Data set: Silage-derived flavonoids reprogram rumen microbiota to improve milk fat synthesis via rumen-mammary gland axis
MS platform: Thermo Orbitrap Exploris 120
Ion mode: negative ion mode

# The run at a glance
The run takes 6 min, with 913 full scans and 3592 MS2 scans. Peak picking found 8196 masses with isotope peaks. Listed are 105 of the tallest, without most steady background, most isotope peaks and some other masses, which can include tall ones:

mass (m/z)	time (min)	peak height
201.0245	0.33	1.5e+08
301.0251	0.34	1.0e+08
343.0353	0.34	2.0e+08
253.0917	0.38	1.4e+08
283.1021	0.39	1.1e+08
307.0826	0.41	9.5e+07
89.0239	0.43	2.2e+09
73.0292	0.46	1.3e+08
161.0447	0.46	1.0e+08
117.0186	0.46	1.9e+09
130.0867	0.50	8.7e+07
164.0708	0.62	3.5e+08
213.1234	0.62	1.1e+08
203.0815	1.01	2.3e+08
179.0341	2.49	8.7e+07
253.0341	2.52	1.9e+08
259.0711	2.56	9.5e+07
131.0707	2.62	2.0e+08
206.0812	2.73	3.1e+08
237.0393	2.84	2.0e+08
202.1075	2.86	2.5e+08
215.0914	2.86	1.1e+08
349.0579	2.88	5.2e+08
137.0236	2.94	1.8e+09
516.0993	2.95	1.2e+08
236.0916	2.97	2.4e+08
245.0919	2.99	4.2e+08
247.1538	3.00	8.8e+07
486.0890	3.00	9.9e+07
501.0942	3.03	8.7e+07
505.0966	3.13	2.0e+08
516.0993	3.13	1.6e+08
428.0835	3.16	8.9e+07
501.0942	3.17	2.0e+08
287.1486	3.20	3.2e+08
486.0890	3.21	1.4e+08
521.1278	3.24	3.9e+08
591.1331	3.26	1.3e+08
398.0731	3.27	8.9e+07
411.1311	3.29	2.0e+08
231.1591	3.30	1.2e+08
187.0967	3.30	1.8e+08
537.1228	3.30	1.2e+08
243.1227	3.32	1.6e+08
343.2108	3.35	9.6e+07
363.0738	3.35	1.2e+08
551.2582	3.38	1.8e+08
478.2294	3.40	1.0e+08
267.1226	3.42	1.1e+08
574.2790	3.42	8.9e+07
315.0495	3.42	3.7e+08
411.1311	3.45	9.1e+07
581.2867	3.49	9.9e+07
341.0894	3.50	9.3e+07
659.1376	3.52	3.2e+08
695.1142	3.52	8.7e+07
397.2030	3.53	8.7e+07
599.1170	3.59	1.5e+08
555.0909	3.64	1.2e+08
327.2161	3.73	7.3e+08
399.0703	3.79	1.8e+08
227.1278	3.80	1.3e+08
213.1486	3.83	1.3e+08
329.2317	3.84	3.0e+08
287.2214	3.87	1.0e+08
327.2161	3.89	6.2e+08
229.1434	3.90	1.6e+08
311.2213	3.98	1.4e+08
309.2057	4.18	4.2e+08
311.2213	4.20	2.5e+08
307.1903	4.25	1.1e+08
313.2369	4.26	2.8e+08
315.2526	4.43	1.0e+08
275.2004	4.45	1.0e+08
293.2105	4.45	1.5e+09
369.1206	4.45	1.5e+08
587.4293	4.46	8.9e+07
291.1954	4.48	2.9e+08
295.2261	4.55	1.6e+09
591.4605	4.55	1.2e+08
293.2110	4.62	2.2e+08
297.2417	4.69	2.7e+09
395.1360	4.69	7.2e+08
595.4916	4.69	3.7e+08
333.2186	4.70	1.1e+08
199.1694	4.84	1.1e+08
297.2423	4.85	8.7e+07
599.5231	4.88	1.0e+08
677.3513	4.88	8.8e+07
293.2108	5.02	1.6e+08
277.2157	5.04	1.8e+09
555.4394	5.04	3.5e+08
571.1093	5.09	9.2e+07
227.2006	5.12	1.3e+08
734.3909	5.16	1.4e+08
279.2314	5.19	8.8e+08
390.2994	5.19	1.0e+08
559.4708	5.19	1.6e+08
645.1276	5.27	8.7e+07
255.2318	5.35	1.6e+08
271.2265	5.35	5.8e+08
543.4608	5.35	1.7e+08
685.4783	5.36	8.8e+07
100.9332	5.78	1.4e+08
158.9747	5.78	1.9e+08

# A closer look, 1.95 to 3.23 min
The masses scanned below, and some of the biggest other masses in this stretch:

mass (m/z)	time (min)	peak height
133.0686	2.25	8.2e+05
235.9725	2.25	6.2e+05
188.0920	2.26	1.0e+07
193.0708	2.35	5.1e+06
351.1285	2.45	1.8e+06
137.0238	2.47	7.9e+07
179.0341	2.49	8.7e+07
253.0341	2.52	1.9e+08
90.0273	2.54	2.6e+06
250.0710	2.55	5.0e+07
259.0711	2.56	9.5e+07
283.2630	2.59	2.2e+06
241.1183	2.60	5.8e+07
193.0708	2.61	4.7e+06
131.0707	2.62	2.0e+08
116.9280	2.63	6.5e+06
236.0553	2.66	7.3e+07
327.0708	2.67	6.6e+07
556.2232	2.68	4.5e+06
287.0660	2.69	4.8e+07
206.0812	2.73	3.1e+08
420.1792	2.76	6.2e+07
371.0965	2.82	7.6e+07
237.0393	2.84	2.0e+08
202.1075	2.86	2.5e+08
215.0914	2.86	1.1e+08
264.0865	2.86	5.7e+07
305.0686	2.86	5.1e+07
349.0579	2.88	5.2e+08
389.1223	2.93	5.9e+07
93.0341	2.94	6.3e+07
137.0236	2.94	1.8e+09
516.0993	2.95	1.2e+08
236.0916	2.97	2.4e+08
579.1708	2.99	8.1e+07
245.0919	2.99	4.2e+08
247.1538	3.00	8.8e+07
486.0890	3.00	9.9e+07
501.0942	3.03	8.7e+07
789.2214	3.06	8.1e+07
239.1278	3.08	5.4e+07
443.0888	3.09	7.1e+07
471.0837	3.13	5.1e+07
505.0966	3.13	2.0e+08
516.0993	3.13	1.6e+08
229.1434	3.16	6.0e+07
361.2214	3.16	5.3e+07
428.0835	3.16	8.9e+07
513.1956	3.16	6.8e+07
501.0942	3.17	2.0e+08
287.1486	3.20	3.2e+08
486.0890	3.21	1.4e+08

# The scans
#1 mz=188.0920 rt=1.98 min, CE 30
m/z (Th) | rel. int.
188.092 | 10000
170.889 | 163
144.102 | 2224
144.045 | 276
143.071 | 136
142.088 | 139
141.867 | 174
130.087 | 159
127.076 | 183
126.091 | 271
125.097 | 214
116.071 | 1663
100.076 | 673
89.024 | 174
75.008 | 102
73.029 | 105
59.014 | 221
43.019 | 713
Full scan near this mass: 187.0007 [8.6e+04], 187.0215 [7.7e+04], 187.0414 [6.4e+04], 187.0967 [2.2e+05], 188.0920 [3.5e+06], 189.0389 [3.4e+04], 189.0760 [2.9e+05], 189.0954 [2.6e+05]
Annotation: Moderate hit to N-Lactoyl-valine (N-Lac-Val), CC(O)C(O)=NC(C(=O)O)C(C)C; C8H15NO4 as [M-H]-. The formula is firmer than the structure.
Assigned peaks:
- 100.076 C5H10NO- (C3H4O3 lost)
- 116.071 C5H10NO2- (C3H4O2 lost)
- 126.091 C7H12NO- (CH2O3 lost)
- 142.088 C7H12NO2- (CH2O2 lost)
- 144.102 C7H14NO2- (CO2 lost)
- 188.092 C8H14NO4- precursor

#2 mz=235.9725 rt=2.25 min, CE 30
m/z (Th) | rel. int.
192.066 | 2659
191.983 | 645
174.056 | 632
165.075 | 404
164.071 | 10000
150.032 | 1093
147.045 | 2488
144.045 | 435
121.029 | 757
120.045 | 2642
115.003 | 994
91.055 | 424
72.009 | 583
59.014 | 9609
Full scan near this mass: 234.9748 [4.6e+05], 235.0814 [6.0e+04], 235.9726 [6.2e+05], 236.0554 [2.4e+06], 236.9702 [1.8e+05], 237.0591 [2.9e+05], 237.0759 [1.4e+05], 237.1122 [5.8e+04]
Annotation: Likely salt cluster ion: C4H8NO6PK-. (p = 0.97) The spectrum may be mixed.

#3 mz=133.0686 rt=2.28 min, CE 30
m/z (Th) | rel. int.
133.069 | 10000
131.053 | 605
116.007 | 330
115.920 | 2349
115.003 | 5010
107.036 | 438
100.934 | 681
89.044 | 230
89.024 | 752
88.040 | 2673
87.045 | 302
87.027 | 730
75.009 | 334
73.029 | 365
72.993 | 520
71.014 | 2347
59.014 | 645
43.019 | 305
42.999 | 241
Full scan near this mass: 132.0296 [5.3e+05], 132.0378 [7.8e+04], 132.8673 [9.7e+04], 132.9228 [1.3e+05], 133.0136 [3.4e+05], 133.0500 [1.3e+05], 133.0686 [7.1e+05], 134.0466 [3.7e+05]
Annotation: Low-mass fragments fit 43.019 C2H3O-. Formula: undetermined. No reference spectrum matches. The spectrum may be mixed.

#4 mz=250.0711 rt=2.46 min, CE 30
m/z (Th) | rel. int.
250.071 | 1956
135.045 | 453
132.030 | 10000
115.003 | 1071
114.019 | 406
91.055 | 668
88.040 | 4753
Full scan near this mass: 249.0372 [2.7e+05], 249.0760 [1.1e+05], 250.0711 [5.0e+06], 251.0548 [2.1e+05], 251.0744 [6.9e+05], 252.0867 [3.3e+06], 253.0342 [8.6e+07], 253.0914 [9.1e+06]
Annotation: [M-H]- of C12H13NO5, probably Phenylacetylaspartic acid, O=C(O)CC(NC(=O)Cc1ccccc1)C(=O)O. (p = 0.85).
Assigned peaks:
- 88.040 C3H6NO2- (C9H6O3 lost)
- 91.055 C7H7- (piece *Cc1ccccc1)
- 114.019 C4H4NO3- (C8H8O2 lost)
- 115.003 C4H3O4- (piece *C(CC(=O)O)C(=O)O)
- 132.030 C4H6NO4- (piece *NC(CC(=O)O)C(=O)O)
- 135.045 C8H7O2- (C4H5NO3 lost)
- 250.071 C12H12NO5- precursor
Ranked candidates for C12H13NO5 [M-H]-:
- Phenylacetylaspartic acid, O=C(O)CC(NC(=O)Cc1ccccc1)C(=O)O, p=0.85
- not listed, p=0.15

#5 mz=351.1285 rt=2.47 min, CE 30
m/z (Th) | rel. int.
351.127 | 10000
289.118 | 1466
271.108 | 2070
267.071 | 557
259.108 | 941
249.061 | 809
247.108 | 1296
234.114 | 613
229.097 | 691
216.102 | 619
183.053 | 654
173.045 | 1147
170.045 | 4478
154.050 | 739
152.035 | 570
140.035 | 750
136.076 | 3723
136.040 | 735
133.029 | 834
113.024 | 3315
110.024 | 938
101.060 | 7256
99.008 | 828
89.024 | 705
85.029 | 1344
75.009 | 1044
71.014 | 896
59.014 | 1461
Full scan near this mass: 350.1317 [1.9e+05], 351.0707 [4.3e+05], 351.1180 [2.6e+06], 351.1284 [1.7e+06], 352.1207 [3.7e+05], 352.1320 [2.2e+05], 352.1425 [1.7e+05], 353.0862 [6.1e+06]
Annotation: Ion C14H23O10-, likely [M-H]- of C14H24O10; structure open. This scan alone may not settle the call. (p = 0.91) The spectrum may be mixed.
Assigned peaks:
- 59.014 C2H3O2-
- 71.014 C3H3O2-
- 75.009 C2H3O3-
- 85.029 C4H5O2-
- 89.024 C3H5O3-
- 99.008 C4H3O3-
- 101.060 C5H9O2-
- 113.024 C5H5O3-
- 133.029 C8H5O2-
- 173.045 C7H9O5- (C7H14O5 lost)
- 249.061 C9H13O8- (C5H10O2 lost)
- 267.071 C9H15O9- (C5H8O lost)
- 351.127 C14H23O10- precursor

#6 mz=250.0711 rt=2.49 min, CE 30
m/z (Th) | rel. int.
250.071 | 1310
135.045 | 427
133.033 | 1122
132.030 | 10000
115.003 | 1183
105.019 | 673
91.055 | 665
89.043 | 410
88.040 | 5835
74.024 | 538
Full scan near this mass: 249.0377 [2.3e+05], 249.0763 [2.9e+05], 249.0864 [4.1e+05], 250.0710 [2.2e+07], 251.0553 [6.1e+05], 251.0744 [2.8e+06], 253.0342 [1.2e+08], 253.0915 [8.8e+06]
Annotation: [M-H]- of C12H13NO5, probably Phenylacetylaspartic acid, O=C(O)CC(NC(=O)Cc1ccccc1)C(=O)O. (p = 0.84).
Assigned peaks:
- 74.024 C2H4NO2- glycinate
- 88.040 C3H6NO2- (C9H6O3 lost)
- 91.055 C7H7- (piece *Cc1ccccc1)
- 105.019 C3H5O4- (C9H7NO lost)
- 115.003 C4H3O4- (piece *C(CC(=O)O)C(=O)O)
- 132.030 C4H6NO4- (piece *NC(CC(=O)O)C(=O)O)
- 135.045 C8H7O2- (C4H5NO3 lost)
- 250.071 C12H12NO5- precursor
Ranked candidates for C12H13NO5 [M-H]-:
- Phenylacetylaspartic acid, O=C(O)CC(NC(=O)Cc1ccccc1)C(=O)O, p=0.84
- not listed, p=0.16

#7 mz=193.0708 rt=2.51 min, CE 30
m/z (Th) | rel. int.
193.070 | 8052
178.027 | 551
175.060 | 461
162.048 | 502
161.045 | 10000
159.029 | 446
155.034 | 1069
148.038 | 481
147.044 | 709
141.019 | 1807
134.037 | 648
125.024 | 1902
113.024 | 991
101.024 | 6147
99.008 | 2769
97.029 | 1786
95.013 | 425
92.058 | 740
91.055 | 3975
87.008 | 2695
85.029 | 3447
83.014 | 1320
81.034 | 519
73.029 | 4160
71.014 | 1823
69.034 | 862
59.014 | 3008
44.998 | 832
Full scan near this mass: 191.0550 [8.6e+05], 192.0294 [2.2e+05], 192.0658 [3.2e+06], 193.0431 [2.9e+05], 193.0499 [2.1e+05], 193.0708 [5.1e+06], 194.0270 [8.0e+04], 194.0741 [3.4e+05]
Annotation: Likely Quebrachitol, COC1C(O)C(O)C(O)C(O)C1O or a close isomer (C7H14O6, [M-H]-). (p = 0.77).
Assigned peaks:
- 44.998 CHO2- (C6H12O4 lost)
- 59.014 C2H3O2- (C5H10O4 lost)
- 69.034 C4H5O- (C3H8O5 lost)
- 71.014 C3H3O2- (C4H10O4 lost)
- 73.029 C3H5O2- (C4H8O4 lost)
- 81.034 C5H5O-
- 83.014 C4H3O2-
- 85.029 C4H5O2- (C3H8O4 lost)
- 87.008 C3H3O3- (C4H10O3 lost)
- 95.013 C5H3O2-
- 97.029 C5H5O2-
- 99.008 C4H3O3-
- 101.024 C4H5O3- (C3H8O3 lost)
- 113.024 C5H5O3-
- 125.024 C6H5O3-
- 141.019 C6H5O4-
- 159.029 C6H7O5-
- 161.045 C6H9O5- (CH4O lost)
- 175.060 C7H11O5- (H2O lost)
- 193.070 C7H13O6- precursor

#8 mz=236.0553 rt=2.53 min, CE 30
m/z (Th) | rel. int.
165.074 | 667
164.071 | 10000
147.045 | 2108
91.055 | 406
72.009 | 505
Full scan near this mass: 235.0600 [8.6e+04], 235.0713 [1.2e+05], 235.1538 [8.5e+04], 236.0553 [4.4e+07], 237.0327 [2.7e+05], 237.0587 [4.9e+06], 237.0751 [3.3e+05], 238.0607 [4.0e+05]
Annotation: Tentatively N-(carboxycarbonyl)-phenylalanine, O=C(O)C(=O)NC(Cc1ccccc1)C(=O)O (C11H11NO5, [M-H]-). (p = 0.70).
Assigned peaks:
- 72.009 C2H2NO2- (C9H8O3 lost)
- 91.055 C7H7- (C4H3NO5 lost)
- 147.045 C9H7O2- (C2H3NO3 lost)
- 164.071 C9H10NO2- (C2O3 lost)
Ranked candidates for C11H11NO5 [M-H]-:
- N-(carboxycarbonyl)-phenylalanine, O=C(O)C(=O)NC(Cc1ccccc1)C(=O)O, p=0.70
- not listed, p=0.30

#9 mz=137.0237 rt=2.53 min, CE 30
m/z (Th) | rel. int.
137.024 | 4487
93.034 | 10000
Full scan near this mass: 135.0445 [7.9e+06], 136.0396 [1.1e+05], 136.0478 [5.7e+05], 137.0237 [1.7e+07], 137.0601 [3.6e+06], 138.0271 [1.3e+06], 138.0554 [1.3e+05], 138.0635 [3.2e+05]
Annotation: Tentatively Salicylic acid, O=C(O)c1ccccc1O (C7H6O3, [M-H]-). (p = 0.52).
Assigned peaks:
- 93.034 C6H5O- (CO2 lost)
- 137.024 C7H5O3- precursor
Ranked candidates for C7H6O3 [M-H]-:
- Salicylic acid, O=C(O)c1ccccc1O, p=0.52
- 4-Hydroxybenzoic acid, O=C(O)c1ccc(O)cc1, p=0.18
- O=C(O)C1=CC(=CO)C=C1, p=0.05
- not listed, p=0.25

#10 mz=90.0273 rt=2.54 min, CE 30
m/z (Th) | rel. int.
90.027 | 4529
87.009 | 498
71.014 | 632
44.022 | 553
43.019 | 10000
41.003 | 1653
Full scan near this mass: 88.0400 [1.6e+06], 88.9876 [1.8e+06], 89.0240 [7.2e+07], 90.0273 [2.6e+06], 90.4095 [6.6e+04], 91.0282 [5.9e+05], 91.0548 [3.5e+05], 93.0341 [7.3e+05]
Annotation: Ion formula C3H5O3-; adduct and structure open. What was isolated is the M+1 isotope of that ion. (p = 0.98)

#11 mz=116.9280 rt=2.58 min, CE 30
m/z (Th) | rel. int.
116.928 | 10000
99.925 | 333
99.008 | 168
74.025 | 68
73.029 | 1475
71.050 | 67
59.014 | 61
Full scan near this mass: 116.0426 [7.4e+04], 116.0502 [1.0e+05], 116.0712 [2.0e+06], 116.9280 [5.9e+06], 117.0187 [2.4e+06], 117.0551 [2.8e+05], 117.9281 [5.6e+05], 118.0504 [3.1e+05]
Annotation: Formula: undetermined. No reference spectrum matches.

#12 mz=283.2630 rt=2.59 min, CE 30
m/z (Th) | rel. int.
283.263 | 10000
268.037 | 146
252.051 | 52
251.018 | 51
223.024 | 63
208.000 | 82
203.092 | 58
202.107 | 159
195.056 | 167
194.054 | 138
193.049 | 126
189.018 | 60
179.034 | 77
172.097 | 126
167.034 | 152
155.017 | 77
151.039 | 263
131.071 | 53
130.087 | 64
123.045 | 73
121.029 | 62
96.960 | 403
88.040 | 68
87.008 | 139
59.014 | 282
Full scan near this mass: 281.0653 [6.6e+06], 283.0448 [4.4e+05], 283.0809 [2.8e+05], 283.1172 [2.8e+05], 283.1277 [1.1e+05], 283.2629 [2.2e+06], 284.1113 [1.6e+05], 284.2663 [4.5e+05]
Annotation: Best ion formula, uncertain: C18H35O2-.

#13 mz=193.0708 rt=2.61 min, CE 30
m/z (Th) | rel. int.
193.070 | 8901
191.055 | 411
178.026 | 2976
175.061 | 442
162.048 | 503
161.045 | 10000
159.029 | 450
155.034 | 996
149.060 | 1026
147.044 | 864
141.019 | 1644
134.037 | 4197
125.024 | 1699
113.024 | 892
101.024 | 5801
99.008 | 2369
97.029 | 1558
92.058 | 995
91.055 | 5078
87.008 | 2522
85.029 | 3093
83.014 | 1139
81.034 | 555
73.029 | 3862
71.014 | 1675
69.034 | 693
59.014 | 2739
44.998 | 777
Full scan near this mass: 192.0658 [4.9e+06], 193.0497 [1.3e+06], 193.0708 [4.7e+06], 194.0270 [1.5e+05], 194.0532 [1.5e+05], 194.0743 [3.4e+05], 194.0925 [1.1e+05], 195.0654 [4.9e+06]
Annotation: Likely Quebrachitol, COC1C(O)C(O)C(O)C(O)C1O or a close isomer (C7H14O6, [M-H]-). (p = 0.77). Likely class: Organooxygen compounds.
Assigned peaks:
- 44.998 CHO2- (C6H12O4 lost)
- 59.014 C2H3O2- (C5H10O4 lost)
- 69.034 C4H5O- (C3H8O5 lost)
- 71.014 C3H3O2- (C4H10O4 lost)
- 73.029 C3H5O2- (C4H8O4 lost)
- 81.034 C5H5O-
- 83.014 C4H3O2-
- 85.029 C4H5O2- (C3H8O4 lost)
- 87.008 C3H3O3- (C4H10O3 lost)
- 97.029 C5H5O2-
- 99.008 C4H3O3-
- 101.024 C4H5O3- (C3H8O3 lost)
- 113.024 C5H5O3-
- 125.024 C6H5O3-
- 141.019 C6H5O4-
- 159.029 C6H7O5-
- 161.045 C6H9O5- (CH4O lost)
- 175.061 C7H11O5- (H2O lost)
- 193.070 C7H13O6- precursor

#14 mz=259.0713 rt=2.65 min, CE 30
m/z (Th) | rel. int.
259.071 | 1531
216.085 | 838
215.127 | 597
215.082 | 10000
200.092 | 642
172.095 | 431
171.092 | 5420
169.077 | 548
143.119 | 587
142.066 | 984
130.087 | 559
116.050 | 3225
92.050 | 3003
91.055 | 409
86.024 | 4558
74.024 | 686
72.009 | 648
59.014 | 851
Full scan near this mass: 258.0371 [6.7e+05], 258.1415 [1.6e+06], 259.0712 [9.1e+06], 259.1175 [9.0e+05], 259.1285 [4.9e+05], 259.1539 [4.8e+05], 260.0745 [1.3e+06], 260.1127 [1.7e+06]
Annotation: Tentatively O=C(O)C1Cc2c([nH]c3ccccc23)C(C(=O)O)N1 (C13H12N2O4, [M-H]-). (p = 0.63).
Assigned peaks:
- 59.014 C2H3O2-
- 72.009 C2H2NO2- (C11H9NO2 lost)
- 74.024 C2H4NO2- (C11H7NO2 lost)
- 86.024 C3H4NO2- (C10H7NO2 lost)
- 91.055 C7H7- (C6H4N2O4 lost)
- 92.050 C6H6N- (C7H5NO4 lost)
- 116.050 C8H6N- (C5H5NO4 lost)
- 142.066 C10H8N- (C3H3NO4 lost)
- 169.077 C11H9N2- (C2H2O4 lost)
- 171.092 C11H11N2- (C2O4 lost)
- 215.082 C12H11N2O2- (CO2 lost)
- 259.071 C13H11N2O4- precursor
Ranked candidates for C13H12N2O4 [M-H]-:
- O=C(O)C1Cc2c([nH]c3ccccc23)C(C(=O)O)N1, p=0.63
- not listed, p=0.37

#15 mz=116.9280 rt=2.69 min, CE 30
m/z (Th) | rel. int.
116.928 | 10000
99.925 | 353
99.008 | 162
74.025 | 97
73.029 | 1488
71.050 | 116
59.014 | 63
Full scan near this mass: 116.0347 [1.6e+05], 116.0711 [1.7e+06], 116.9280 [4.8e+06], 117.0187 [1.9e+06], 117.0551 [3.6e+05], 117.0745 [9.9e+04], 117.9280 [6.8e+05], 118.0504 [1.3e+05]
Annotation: Formula: undetermined. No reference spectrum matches.

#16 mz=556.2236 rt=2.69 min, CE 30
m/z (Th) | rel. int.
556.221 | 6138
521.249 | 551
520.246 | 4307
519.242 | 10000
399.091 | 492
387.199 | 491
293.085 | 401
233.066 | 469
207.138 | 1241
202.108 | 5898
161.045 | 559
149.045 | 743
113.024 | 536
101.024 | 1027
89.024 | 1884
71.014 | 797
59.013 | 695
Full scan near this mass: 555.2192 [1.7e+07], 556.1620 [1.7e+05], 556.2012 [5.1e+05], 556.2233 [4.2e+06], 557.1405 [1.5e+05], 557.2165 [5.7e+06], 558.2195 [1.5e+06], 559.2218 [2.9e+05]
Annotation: Low-mass fragments fit 161.045 C6H9O5-, 149.045 C5H9O5-, 113.024 C5H5O3-, 101.024 C4H5O3-, 89.024 C3H5O3-, 71.014 C3H3O2-, 59.013 C2H3O2-. Possible markers: 89.024 (lactate). Formula: undetermined. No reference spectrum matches.

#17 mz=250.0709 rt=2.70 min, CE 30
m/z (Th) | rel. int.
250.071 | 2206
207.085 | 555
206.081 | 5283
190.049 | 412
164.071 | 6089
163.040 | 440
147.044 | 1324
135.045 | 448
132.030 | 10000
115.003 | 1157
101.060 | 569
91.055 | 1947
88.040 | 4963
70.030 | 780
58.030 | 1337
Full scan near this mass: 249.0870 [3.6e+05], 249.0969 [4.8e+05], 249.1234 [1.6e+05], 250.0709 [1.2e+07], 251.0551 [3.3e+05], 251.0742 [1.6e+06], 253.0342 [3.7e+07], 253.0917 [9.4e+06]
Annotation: Tentatively Phenylacetylaspartic acid, O=C(O)CC(NC(=O)Cc1ccccc1)C(=O)O (C12H13NO5, [M-H]-). (p = 0.52).
Assigned peaks:
- 58.030 C2H4NO- (C10H8O4 lost)
- 70.030 C3H4NO- (C9H8O4 lost)
- 88.040 C3H6NO2- (C9H6O3 lost)
- 91.055 C7H7- (C5H5NO5 lost)
- 115.003 C4H3O4- (C8H9NO lost)
- 132.030 C4H6NO4- (C8H6O lost)
- 135.045 C8H7O2- (C4H5NO3 lost)
- 147.044 C9H7O2- (C3H5NO3 lost)
- 163.040 C9H7O3- (C3H5NO2 lost)
- 164.071 C9H10NO2- (C3H2O3 lost)
- 190.049 C10H8NO3- (C2H4O2 lost)
- 206.081 C11H12NO3- (CO2 lost)
- 250.071 C12H12NO5- precursor
Ranked candidates for C12H13NO5 [M-H]-:
- Phenylacetylaspartic acid, O=C(O)CC(NC(=O)Cc1ccccc1)C(=O)O, p=0.52
- not listed, p=0.48

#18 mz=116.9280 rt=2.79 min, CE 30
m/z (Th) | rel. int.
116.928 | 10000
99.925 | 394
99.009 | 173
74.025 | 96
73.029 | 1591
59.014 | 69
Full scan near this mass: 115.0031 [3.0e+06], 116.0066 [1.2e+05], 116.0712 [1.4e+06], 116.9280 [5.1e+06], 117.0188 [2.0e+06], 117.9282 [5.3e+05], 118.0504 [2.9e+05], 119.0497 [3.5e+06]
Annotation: Formula: undetermined. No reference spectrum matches.

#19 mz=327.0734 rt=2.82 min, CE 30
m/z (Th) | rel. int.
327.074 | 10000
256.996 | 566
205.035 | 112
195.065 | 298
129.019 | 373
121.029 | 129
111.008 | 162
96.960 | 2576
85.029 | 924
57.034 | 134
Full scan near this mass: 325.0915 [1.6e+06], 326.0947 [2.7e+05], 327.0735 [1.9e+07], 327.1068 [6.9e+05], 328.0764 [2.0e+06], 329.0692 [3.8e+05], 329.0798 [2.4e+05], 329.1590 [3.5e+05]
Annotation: Ranked ion formulas (unconfirmed): C11H19O9S-, score 0.53. Assuming C11H19O9S-: fragment formulas: 256.996 C6H9O9S-, 205.035 C7H9O7-, 195.065 C10H11O4-, 129.019 C5H5O4-, 121.029 C7H5O2-, 111.008 C5H3O3-, 96.960 HO4S-, 85.029 C4H5O2-, 57.034 C3H5O-. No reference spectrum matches.

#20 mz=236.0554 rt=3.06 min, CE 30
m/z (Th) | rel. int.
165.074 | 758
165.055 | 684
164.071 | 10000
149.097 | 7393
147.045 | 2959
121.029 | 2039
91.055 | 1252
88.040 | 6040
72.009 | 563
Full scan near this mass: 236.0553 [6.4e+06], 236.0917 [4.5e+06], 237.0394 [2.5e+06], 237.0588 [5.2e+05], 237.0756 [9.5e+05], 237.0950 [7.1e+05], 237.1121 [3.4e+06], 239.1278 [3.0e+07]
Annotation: [M-H]- of C11H11NO5, probably N-(carboxycarbonyl)-phenylalanine, O=C(O)C(=O)NC(Cc1ccccc1)C(=O)O. (p = 0.74).
Assigned peaks:
- 72.009 C2H2NO2- (C9H8O3 lost)
- 88.040 C3H6NO2- (C8H4O3 lost)
- 91.055 C7H7- (piece *Cc1ccccc1)
- 121.029 C7H5O2- (C4H5NO3 lost)
- 147.045 C9H7O2- (piece *C(Cc1ccccc1)C(=O)O)
- 164.071 C9H10NO2- (piece *NC(Cc1ccccc1)C(=O)O)
- 165.055 C9H9O3- (C2HNO2 lost)
Ranked candidates for C11H11NO5 [M-H]-:
- N-(carboxycarbonyl)-phenylalanine, O=C(O)C(=O)NC(Cc1ccccc1)C(=O)O, p=0.74
- not listed, p=0.26

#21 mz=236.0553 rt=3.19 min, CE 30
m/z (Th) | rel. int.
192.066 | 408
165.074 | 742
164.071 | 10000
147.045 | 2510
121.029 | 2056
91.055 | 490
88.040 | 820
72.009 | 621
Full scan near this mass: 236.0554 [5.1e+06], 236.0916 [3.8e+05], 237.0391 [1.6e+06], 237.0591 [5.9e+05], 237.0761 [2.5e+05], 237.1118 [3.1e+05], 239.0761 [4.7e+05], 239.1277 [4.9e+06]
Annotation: [M-H]- of C11H11NO5, probably N-(carboxycarbonyl)-phenylalanine, O=C(O)C(=O)NC(Cc1ccccc1)C(=O)O. (p = 0.74).
Assigned peaks:
- 72.009 C2H2NO2- (C9H8O3 lost)
- 88.040 C3H6NO2- (C8H4O3 lost)
- 91.055 C7H7- (piece *Cc1ccccc1)
- 121.029 C7H5O2- (C4H5NO3 lost)
- 147.045 C9H7O2- (piece *C(Cc1ccccc1)C(=O)O)
- 164.071 C9H10NO2- (piece *NC(Cc1ccccc1)C(=O)O)
- 192.066 C10H10NO3- (CO2 lost)
Ranked candidates for C11H11NO5 [M-H]-:
- N-(carboxycarbonyl)-phenylalanine, O=C(O)C(=O)NC(Cc1ccccc1)C(=O)O, p=0.74
- not listed, p=0.26

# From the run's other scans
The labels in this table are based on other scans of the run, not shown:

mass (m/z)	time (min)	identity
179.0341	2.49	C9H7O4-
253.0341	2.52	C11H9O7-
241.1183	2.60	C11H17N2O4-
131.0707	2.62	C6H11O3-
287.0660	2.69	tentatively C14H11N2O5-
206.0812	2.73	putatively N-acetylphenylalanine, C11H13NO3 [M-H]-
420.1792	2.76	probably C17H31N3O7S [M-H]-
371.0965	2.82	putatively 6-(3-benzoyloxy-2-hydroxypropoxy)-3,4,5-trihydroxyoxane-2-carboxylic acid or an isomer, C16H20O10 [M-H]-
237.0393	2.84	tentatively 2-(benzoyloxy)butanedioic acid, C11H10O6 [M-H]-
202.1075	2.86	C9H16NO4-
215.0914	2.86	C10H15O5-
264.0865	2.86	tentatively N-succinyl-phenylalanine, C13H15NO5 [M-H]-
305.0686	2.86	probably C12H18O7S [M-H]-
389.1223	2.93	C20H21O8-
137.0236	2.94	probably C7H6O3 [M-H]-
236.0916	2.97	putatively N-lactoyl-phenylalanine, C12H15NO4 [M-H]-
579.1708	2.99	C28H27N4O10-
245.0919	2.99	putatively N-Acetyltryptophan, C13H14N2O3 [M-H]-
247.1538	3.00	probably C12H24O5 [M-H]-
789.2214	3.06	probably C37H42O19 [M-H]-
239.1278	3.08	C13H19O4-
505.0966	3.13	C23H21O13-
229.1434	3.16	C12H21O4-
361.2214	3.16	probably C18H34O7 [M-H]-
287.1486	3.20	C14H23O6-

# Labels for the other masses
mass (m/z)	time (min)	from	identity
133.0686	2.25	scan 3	no label
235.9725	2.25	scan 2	probably a salt cluster ion
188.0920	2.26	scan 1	tentatively N-Lactoyl-valine (N-Lac-Val) or an isomer, C8H15NO4 [M-H]-
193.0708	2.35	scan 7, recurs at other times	likely Quebrachitol or an isomer, C7H14O6 [M-H]- (perhaps background, or a peak's tail)
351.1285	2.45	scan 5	probably C14H24O10 [M-H]- (the spectrum may be mixed)
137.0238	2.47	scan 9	tentatively Salicylic acid, C7H6O3 [M-H]-
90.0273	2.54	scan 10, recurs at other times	perhaps an isotope peak of C3H5O3- (perhaps background, or a peak's tail)
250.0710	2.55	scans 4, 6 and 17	likely Phenylacetylaspartic acid, C12H13NO5 [M-H]-
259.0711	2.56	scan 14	tentatively O=C(O)C1Cc2c([nH]c3ccccc23)C(C(=O)O)N1, C13H12N2O4 [M-H]-
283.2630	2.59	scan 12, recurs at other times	tentatively C18H35O2- (perhaps background, or a peak's tail)
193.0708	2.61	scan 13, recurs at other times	likely Quebrachitol or an isomer, C7H14O6 [M-H]- (perhaps background, or a peak's tail)
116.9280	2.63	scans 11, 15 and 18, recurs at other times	no label (perhaps background, or a peak's tail)
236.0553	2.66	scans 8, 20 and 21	likely N-(carboxycarbonyl)-phenylalanine, C11H11NO5 [M-H]-
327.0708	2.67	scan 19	no label
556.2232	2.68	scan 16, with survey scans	probably an isotope peak of 555.2193
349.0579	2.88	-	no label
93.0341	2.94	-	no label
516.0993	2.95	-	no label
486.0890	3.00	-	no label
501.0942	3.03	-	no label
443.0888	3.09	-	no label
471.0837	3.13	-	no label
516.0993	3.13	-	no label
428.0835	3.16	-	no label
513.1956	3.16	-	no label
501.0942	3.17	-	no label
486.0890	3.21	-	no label